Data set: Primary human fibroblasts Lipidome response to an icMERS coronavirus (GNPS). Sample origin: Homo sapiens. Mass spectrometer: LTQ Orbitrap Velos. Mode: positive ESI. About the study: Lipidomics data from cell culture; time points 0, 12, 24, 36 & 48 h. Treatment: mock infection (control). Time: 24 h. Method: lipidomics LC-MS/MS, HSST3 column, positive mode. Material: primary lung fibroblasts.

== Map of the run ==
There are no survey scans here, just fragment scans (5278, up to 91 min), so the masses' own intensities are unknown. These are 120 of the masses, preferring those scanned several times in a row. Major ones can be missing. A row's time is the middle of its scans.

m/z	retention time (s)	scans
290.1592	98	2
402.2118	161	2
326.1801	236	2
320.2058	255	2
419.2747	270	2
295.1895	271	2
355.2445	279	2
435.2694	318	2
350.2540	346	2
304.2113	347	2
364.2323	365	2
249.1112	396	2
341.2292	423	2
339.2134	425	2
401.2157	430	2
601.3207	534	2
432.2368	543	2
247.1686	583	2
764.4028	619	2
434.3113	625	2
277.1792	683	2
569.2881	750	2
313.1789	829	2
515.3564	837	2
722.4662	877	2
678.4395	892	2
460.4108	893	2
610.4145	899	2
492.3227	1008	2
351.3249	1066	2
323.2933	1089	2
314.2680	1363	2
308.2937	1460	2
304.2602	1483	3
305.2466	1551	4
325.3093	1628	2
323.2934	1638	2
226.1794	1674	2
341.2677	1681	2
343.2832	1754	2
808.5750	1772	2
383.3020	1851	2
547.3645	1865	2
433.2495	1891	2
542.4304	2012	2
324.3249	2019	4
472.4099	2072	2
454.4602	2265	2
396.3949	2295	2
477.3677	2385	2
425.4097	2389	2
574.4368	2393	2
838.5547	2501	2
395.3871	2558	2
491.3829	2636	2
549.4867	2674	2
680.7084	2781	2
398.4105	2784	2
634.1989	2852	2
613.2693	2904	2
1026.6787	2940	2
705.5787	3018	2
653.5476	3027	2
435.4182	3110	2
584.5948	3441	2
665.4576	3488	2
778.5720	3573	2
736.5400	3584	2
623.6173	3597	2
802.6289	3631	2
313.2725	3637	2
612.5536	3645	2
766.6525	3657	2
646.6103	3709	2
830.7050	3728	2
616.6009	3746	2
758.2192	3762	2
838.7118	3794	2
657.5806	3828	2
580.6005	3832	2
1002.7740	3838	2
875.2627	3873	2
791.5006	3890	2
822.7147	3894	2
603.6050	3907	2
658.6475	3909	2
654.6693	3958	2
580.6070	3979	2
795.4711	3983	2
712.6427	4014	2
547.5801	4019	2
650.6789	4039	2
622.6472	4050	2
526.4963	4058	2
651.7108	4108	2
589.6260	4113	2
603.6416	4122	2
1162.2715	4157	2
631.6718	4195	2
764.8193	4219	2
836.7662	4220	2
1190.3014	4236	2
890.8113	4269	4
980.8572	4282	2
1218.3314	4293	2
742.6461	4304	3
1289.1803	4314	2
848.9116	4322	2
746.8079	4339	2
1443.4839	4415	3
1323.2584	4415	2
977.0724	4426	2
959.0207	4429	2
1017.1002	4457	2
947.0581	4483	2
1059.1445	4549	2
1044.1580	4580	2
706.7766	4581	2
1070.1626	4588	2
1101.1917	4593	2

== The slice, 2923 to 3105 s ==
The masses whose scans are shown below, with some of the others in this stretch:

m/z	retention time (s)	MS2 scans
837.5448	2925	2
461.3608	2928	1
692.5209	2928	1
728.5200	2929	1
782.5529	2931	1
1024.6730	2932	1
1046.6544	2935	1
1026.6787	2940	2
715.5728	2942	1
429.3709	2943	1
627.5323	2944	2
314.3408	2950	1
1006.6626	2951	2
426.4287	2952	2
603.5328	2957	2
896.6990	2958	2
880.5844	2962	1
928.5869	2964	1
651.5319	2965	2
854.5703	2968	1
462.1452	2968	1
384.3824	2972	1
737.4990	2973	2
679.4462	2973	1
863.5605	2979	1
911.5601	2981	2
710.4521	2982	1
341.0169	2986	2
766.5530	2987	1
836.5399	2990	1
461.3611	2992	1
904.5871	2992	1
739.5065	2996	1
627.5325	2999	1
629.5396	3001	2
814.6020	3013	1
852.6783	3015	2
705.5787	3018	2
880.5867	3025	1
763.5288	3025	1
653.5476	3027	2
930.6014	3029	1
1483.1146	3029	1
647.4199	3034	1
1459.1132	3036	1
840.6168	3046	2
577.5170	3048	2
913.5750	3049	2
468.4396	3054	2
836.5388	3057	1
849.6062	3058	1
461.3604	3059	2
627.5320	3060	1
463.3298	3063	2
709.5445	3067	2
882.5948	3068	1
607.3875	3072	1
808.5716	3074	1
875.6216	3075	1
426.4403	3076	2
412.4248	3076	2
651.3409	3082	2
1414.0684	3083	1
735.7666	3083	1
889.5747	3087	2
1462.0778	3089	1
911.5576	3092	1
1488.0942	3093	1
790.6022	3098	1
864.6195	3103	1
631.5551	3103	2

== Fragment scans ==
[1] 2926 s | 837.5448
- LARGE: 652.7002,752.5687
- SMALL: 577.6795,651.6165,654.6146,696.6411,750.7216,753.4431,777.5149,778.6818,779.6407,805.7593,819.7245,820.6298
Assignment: Ion formula probably C43H82O13P+. This ion alone may not settle the call. Much of the strong signal is not assigned to this ion.

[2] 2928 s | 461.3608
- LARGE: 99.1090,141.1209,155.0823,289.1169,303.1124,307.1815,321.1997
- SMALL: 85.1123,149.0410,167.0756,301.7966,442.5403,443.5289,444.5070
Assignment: Ion formula C29H49O4+; adduct and structure open. This scan alone may not settle the call. Much of the strong signal is not assigned to this ion.

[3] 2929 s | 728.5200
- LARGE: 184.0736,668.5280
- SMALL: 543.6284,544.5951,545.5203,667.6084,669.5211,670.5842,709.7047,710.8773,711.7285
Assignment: Level 3: PC 32:3 | C40H74NO8P | [M+H]+. Only the total of carbons and double bonds is known.
Assigned peaks: 669.5211 = C39H74O6P+; 184.0736 = C5H15NO4P+

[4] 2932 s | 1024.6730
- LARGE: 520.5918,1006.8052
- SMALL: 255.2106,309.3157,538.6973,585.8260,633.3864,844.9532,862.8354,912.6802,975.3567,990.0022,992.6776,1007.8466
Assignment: Ion formula probably C52H98NO18+. This ion alone may not settle the call. Much of the strong signal is not assigned to this ion.

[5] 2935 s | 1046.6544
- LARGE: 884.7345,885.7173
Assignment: Ion formula probably C52H97NNaO18+. This scan alone may not settle the call.

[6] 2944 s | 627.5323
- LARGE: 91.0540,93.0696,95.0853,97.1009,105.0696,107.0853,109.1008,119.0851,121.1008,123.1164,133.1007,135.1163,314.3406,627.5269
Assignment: Likely formula C41H72O5 ([M+H-H2O]+, ion C41H71O4+). Estimated probability 0.93. Likely class: Glycerolipids.
Assigned peaks: 627.5269 = C41H71O4+ precursor; 135.1163 = C10H15+; 133.1007 = C10H13+; 123.1164 = C9H15+; 121.1008 = C9H13+; 119.0851 = C9H11+; 109.1008 = C8H13+; 107.0853 = C8H11+; 105.0696 = C8H9+; 97.1009 = C7H13+; 95.0853 = C7H11+; 93.0696 = C7H9+; 91.0540 = C7H7+

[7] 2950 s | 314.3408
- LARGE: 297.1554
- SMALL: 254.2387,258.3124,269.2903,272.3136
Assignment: Ion formula probably C20H44NO+.

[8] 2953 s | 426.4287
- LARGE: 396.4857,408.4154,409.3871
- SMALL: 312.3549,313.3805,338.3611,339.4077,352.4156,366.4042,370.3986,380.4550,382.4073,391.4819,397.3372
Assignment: Ion formula probably C27H56NO2+. Much of the strong signal is not assigned to this ion.

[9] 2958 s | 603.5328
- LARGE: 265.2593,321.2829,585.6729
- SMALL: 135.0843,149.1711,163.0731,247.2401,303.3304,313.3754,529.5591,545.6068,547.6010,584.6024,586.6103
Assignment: Ion formula probably C39H71O4+. Much of the strong signal is not assigned to this ion.

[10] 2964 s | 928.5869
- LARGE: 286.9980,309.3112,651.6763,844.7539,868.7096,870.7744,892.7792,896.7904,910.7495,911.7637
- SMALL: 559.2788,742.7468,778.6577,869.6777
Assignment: Ion formula probably C49H87NO13P+. Much of the strong signal is not assigned to this ion.

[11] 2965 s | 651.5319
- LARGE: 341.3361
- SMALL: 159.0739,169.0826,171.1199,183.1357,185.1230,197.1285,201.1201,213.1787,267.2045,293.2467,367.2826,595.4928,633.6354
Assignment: Ion formula C43H71O4+; adduct and structure open. This scan alone may not settle the call. Much of the strong signal is not assigned to this ion.

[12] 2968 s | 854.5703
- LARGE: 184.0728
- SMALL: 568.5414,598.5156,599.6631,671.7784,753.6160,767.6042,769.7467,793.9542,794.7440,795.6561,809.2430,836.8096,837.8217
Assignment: Fragments are those of a phosphatidylcholine. Mass fits PC 42:10, C50H80NO8P, as [M+H]+.
Assigned peaks: 184.0728 = C5H15NO4P+

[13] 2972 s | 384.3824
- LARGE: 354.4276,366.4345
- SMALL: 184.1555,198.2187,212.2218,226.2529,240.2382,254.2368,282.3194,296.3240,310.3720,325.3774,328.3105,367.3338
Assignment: Ion formula C24H50NO2+; adduct and structure open.

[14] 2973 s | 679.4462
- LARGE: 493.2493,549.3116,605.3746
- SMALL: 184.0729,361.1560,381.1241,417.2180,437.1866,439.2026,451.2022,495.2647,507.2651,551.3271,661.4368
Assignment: Candidate ion formulas, none certain: C42H64O5P+, score 0.42; C32H63N4O11+, score 0.09.

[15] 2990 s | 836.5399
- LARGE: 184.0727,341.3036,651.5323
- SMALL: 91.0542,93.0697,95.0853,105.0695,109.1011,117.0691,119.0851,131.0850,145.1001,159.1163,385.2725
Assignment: PS 40:6, C46H78NO10P, [M+H]+; phosphatidylserine by its class-specific fragments. Sum composition; the individual chains are not resolved.
Assigned peaks: 341.3036 = C21H41O3+; 159.1163 = C12H15+; 145.1001 = C11H13+; 131.0850 = C10H11+; 119.0851 = C9H11+; 117.0691 = C9H9+; 109.1011 = C8H13+; 105.0695 = C8H9+; 95.0853 = C7H11+; 93.0697 = C7H9+; 91.0542 = C7H7+

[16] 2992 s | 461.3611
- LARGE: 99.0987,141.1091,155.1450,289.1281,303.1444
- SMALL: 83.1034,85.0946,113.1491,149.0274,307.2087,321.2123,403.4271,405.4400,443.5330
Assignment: Ion formula C29H49O4+; adduct and structure open. This scan alone may not settle the call. Much of the strong signal is not assigned to this ion.

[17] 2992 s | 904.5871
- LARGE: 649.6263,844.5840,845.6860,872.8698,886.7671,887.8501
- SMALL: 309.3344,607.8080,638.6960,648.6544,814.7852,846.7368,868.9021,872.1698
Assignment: Ion formula probably C47H87NO13P+. Much of the strong signal is not assigned to this ion.

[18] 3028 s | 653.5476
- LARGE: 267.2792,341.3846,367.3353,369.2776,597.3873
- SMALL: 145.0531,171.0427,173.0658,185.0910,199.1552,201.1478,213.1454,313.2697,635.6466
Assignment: Ion formula C43H73O4+; adduct and structure open. This scan alone may not settle the call. Much of the strong signal is not assigned to this ion.

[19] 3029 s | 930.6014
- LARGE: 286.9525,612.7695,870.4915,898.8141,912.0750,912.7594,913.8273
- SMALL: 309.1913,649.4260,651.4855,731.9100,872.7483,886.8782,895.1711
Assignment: Ion formula probably C49H89NO13P+. This ion alone may not settle the call. Much of the strong signal is not assigned to this ion.

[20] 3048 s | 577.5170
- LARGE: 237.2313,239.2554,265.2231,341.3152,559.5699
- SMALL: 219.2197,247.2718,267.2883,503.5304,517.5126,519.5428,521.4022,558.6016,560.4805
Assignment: Ion formula C37H69O4+; adduct and structure open. This scan alone may not settle the call. Much of the strong signal is not assigned to this ion.

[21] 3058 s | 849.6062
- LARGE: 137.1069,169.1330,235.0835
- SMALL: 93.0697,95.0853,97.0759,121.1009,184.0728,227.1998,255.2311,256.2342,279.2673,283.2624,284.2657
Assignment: Fragments with one fitting formula: 137.1069 C8H13N2+, 121.1009 C9H13+, 97.0759 C5H9N2+, 95.0853 C7H11+, 93.0697 C7H9+.

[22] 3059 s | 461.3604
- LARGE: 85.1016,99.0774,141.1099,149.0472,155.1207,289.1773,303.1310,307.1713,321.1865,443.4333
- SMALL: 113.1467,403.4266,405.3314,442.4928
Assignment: Ion formula C29H49O4+; adduct and structure open. This scan alone may not settle the call. Much of the strong signal is not assigned to this ion.

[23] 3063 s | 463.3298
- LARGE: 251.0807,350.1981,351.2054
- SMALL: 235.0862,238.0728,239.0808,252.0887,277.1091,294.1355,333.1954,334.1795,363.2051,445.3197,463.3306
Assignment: [M+H]+ of C30H42N2O2; a weak lead is 1,4-bis(octylamino)anthracene-9,10-dione, CCCCCCCCNc1ccc(NCCCCCCCC)c2c1C(=O)c1ccccc1C2=O or something close to it. Estimated probability 0.53. Likely class: Anthracenes.
Assigned peaks: 463.3306 = C30H43N2O2+ precursor; 351.2054 = C22H27N2O2+; 350.1981 = C22H26N2O2+•; 251.0807 = C15H11N2O2+; 239.0808 = C14H11N2O2+
Candidates for C30H42N2O2 [M+H]+, with the chance of each: 1,4-bis(octylamino)anthracene-9,10-dione, CCCCCCCCNc1ccc(NCCCCCCCC)c2c1C(=O)c1ccccc1C2=O (0.20); 1,4-bis(2-ethylhexylamino)anthracene-9,10-dione, CCCCC(CC)CNc1ccc(NCC(CC)CCCC)c2c1C(=O)c1ccccc1C2=O (0.20); not listed (0.60)

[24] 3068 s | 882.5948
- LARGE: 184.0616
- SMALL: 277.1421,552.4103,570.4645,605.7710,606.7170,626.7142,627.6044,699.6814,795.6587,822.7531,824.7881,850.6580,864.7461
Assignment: Ion formula probably C52H85NO8P+. This scan alone may not settle the call.

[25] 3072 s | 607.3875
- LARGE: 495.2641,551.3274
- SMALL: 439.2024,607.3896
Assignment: Ion formula probably C38H56O4P+. Estimated probability 0.70.
Assigned peaks: 607.3896 = C38H56O4P+ precursor; 551.3274 = C34H48O4P+; 495.2641 = C30H40O4P+; 439.2024 = C26H32O4P+
Candidates for C38H55O4P [M+H]+, with the chance of each: CC(C)(C)c1ccc(OP(=O)(Oc2ccc(C(C)(C)C)cc2C(C)(C)C)Oc2ccc(C(C)(C)C)cc2C(C)(C)C)cc1 (in silico) (0.14); not listed (0.86)

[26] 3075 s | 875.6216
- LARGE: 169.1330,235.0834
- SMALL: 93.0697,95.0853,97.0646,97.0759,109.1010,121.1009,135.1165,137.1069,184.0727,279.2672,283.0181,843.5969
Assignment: Fragments with one fitting formula: 137.1069 C8H13N2+, 121.1009 C9H13+, 109.1010 C8H13+, 97.0759 C5H9N2+, 97.0646 C6H9O+, 95.0853 C7H11+, 93.0697 C7H9+.

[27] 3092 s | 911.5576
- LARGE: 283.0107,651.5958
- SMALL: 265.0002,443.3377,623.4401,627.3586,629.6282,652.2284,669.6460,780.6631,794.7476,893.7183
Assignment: Likely formula C49H83O13P ([M+H]+, ion C49H84O13P+). Estimated probability 0.87. Likely class: Glycerophospholipids. This scan alone may not settle the call.

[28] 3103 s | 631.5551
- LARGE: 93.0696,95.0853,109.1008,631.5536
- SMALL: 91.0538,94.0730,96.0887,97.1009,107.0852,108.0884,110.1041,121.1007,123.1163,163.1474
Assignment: Fragments with one fitting formula: 163.1474 C12H19+, 123.1163 C9H15+, 121.1007 C9H13+, 109.1008 C8H13+, 107.0852 C8H11+, 97.1009 C7H13+, 95.0853 C7H11+, 93.0696 C7H9+, 91.0538 C7H7+. Often a marker: 91.0538 (benzyl or tropylium); isomers are possible.

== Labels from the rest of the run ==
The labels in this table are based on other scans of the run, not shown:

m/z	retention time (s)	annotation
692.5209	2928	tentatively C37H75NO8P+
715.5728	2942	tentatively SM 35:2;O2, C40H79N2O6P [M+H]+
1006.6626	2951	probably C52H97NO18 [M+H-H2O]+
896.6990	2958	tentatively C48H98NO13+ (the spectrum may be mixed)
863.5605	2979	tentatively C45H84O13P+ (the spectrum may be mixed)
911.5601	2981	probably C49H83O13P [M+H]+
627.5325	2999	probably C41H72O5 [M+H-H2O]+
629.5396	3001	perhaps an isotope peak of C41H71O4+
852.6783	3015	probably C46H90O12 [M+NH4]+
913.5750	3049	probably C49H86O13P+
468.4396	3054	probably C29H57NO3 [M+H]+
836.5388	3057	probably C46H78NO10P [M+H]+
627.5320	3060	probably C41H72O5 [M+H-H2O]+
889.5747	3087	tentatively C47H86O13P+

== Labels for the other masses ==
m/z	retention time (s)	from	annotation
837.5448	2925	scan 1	tentatively C43H82O13P+ (the spectrum may be mixed)
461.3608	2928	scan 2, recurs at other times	probably C29H49O4+ (the spectrum may be mixed) (perhaps background, or a peak's tail)
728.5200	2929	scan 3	PC 32:3, C40H74NO8P [M+H]+
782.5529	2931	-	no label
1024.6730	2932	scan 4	tentatively C52H98NO18+ (the spectrum may be mixed)
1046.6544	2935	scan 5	tentatively C52H97NNaO18+
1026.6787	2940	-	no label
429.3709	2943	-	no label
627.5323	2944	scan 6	probably C41H72O5 [M+H-H2O]+
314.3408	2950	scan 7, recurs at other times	tentatively C20H44NO+ (perhaps background, or a peak's tail)
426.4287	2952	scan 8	tentatively C27H56NO2+ (the spectrum may be mixed)
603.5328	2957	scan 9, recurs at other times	tentatively C39H71O4+ (the spectrum may be mixed) (perhaps background, or a peak's tail)
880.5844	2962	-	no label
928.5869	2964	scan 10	tentatively C49H87NO13P+ (the spectrum may be mixed)
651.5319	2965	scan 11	probably C43H71O4+ (the spectrum may be mixed)
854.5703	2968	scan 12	PC 42:10, C50H80NO8P [M+H]+
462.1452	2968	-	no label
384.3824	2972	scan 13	probably C24H50NO2+
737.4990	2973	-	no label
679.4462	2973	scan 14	no label
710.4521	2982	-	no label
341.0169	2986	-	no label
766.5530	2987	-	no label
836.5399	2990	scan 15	PS 40:6, C46H78NO10P [M+H]+
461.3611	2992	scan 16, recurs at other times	probably C29H49O4+ (the spectrum may be mixed) (perhaps background, or a peak's tail)
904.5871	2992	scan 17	tentatively C47H87NO13P+ (the spectrum may be mixed)
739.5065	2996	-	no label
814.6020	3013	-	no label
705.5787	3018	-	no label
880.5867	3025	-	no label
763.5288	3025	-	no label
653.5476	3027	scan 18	probably C43H73O4+ (the spectrum may be mixed)
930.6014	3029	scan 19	tentatively C49H89NO13P+ (the spectrum may be mixed)
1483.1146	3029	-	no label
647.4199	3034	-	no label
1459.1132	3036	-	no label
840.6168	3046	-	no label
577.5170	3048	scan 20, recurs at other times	probably C37H69O4+ (the spectrum may be mixed) (perhaps background, or a peak's tail)
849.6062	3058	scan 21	no label
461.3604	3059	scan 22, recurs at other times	probably C29H49O4+ (the spectrum may be mixed) (perhaps background, or a peak's tail)
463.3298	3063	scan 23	tentatively 1,4-bis(octylamino)anthracene-9,10-dione or an isomer, C30H42N2O2 [M+H]+, usually a lab contaminant
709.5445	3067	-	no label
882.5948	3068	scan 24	tentatively C52H85NO8P+
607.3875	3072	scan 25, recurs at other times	tentatively C38H56O4P+ (perhaps background, or a peak's tail)
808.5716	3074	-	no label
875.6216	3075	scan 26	no label
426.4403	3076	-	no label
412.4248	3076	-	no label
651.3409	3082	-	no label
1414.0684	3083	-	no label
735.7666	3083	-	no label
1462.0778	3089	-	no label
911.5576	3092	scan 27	probably C49H83O13P [M+H]+
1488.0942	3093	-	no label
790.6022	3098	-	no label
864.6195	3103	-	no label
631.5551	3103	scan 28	no label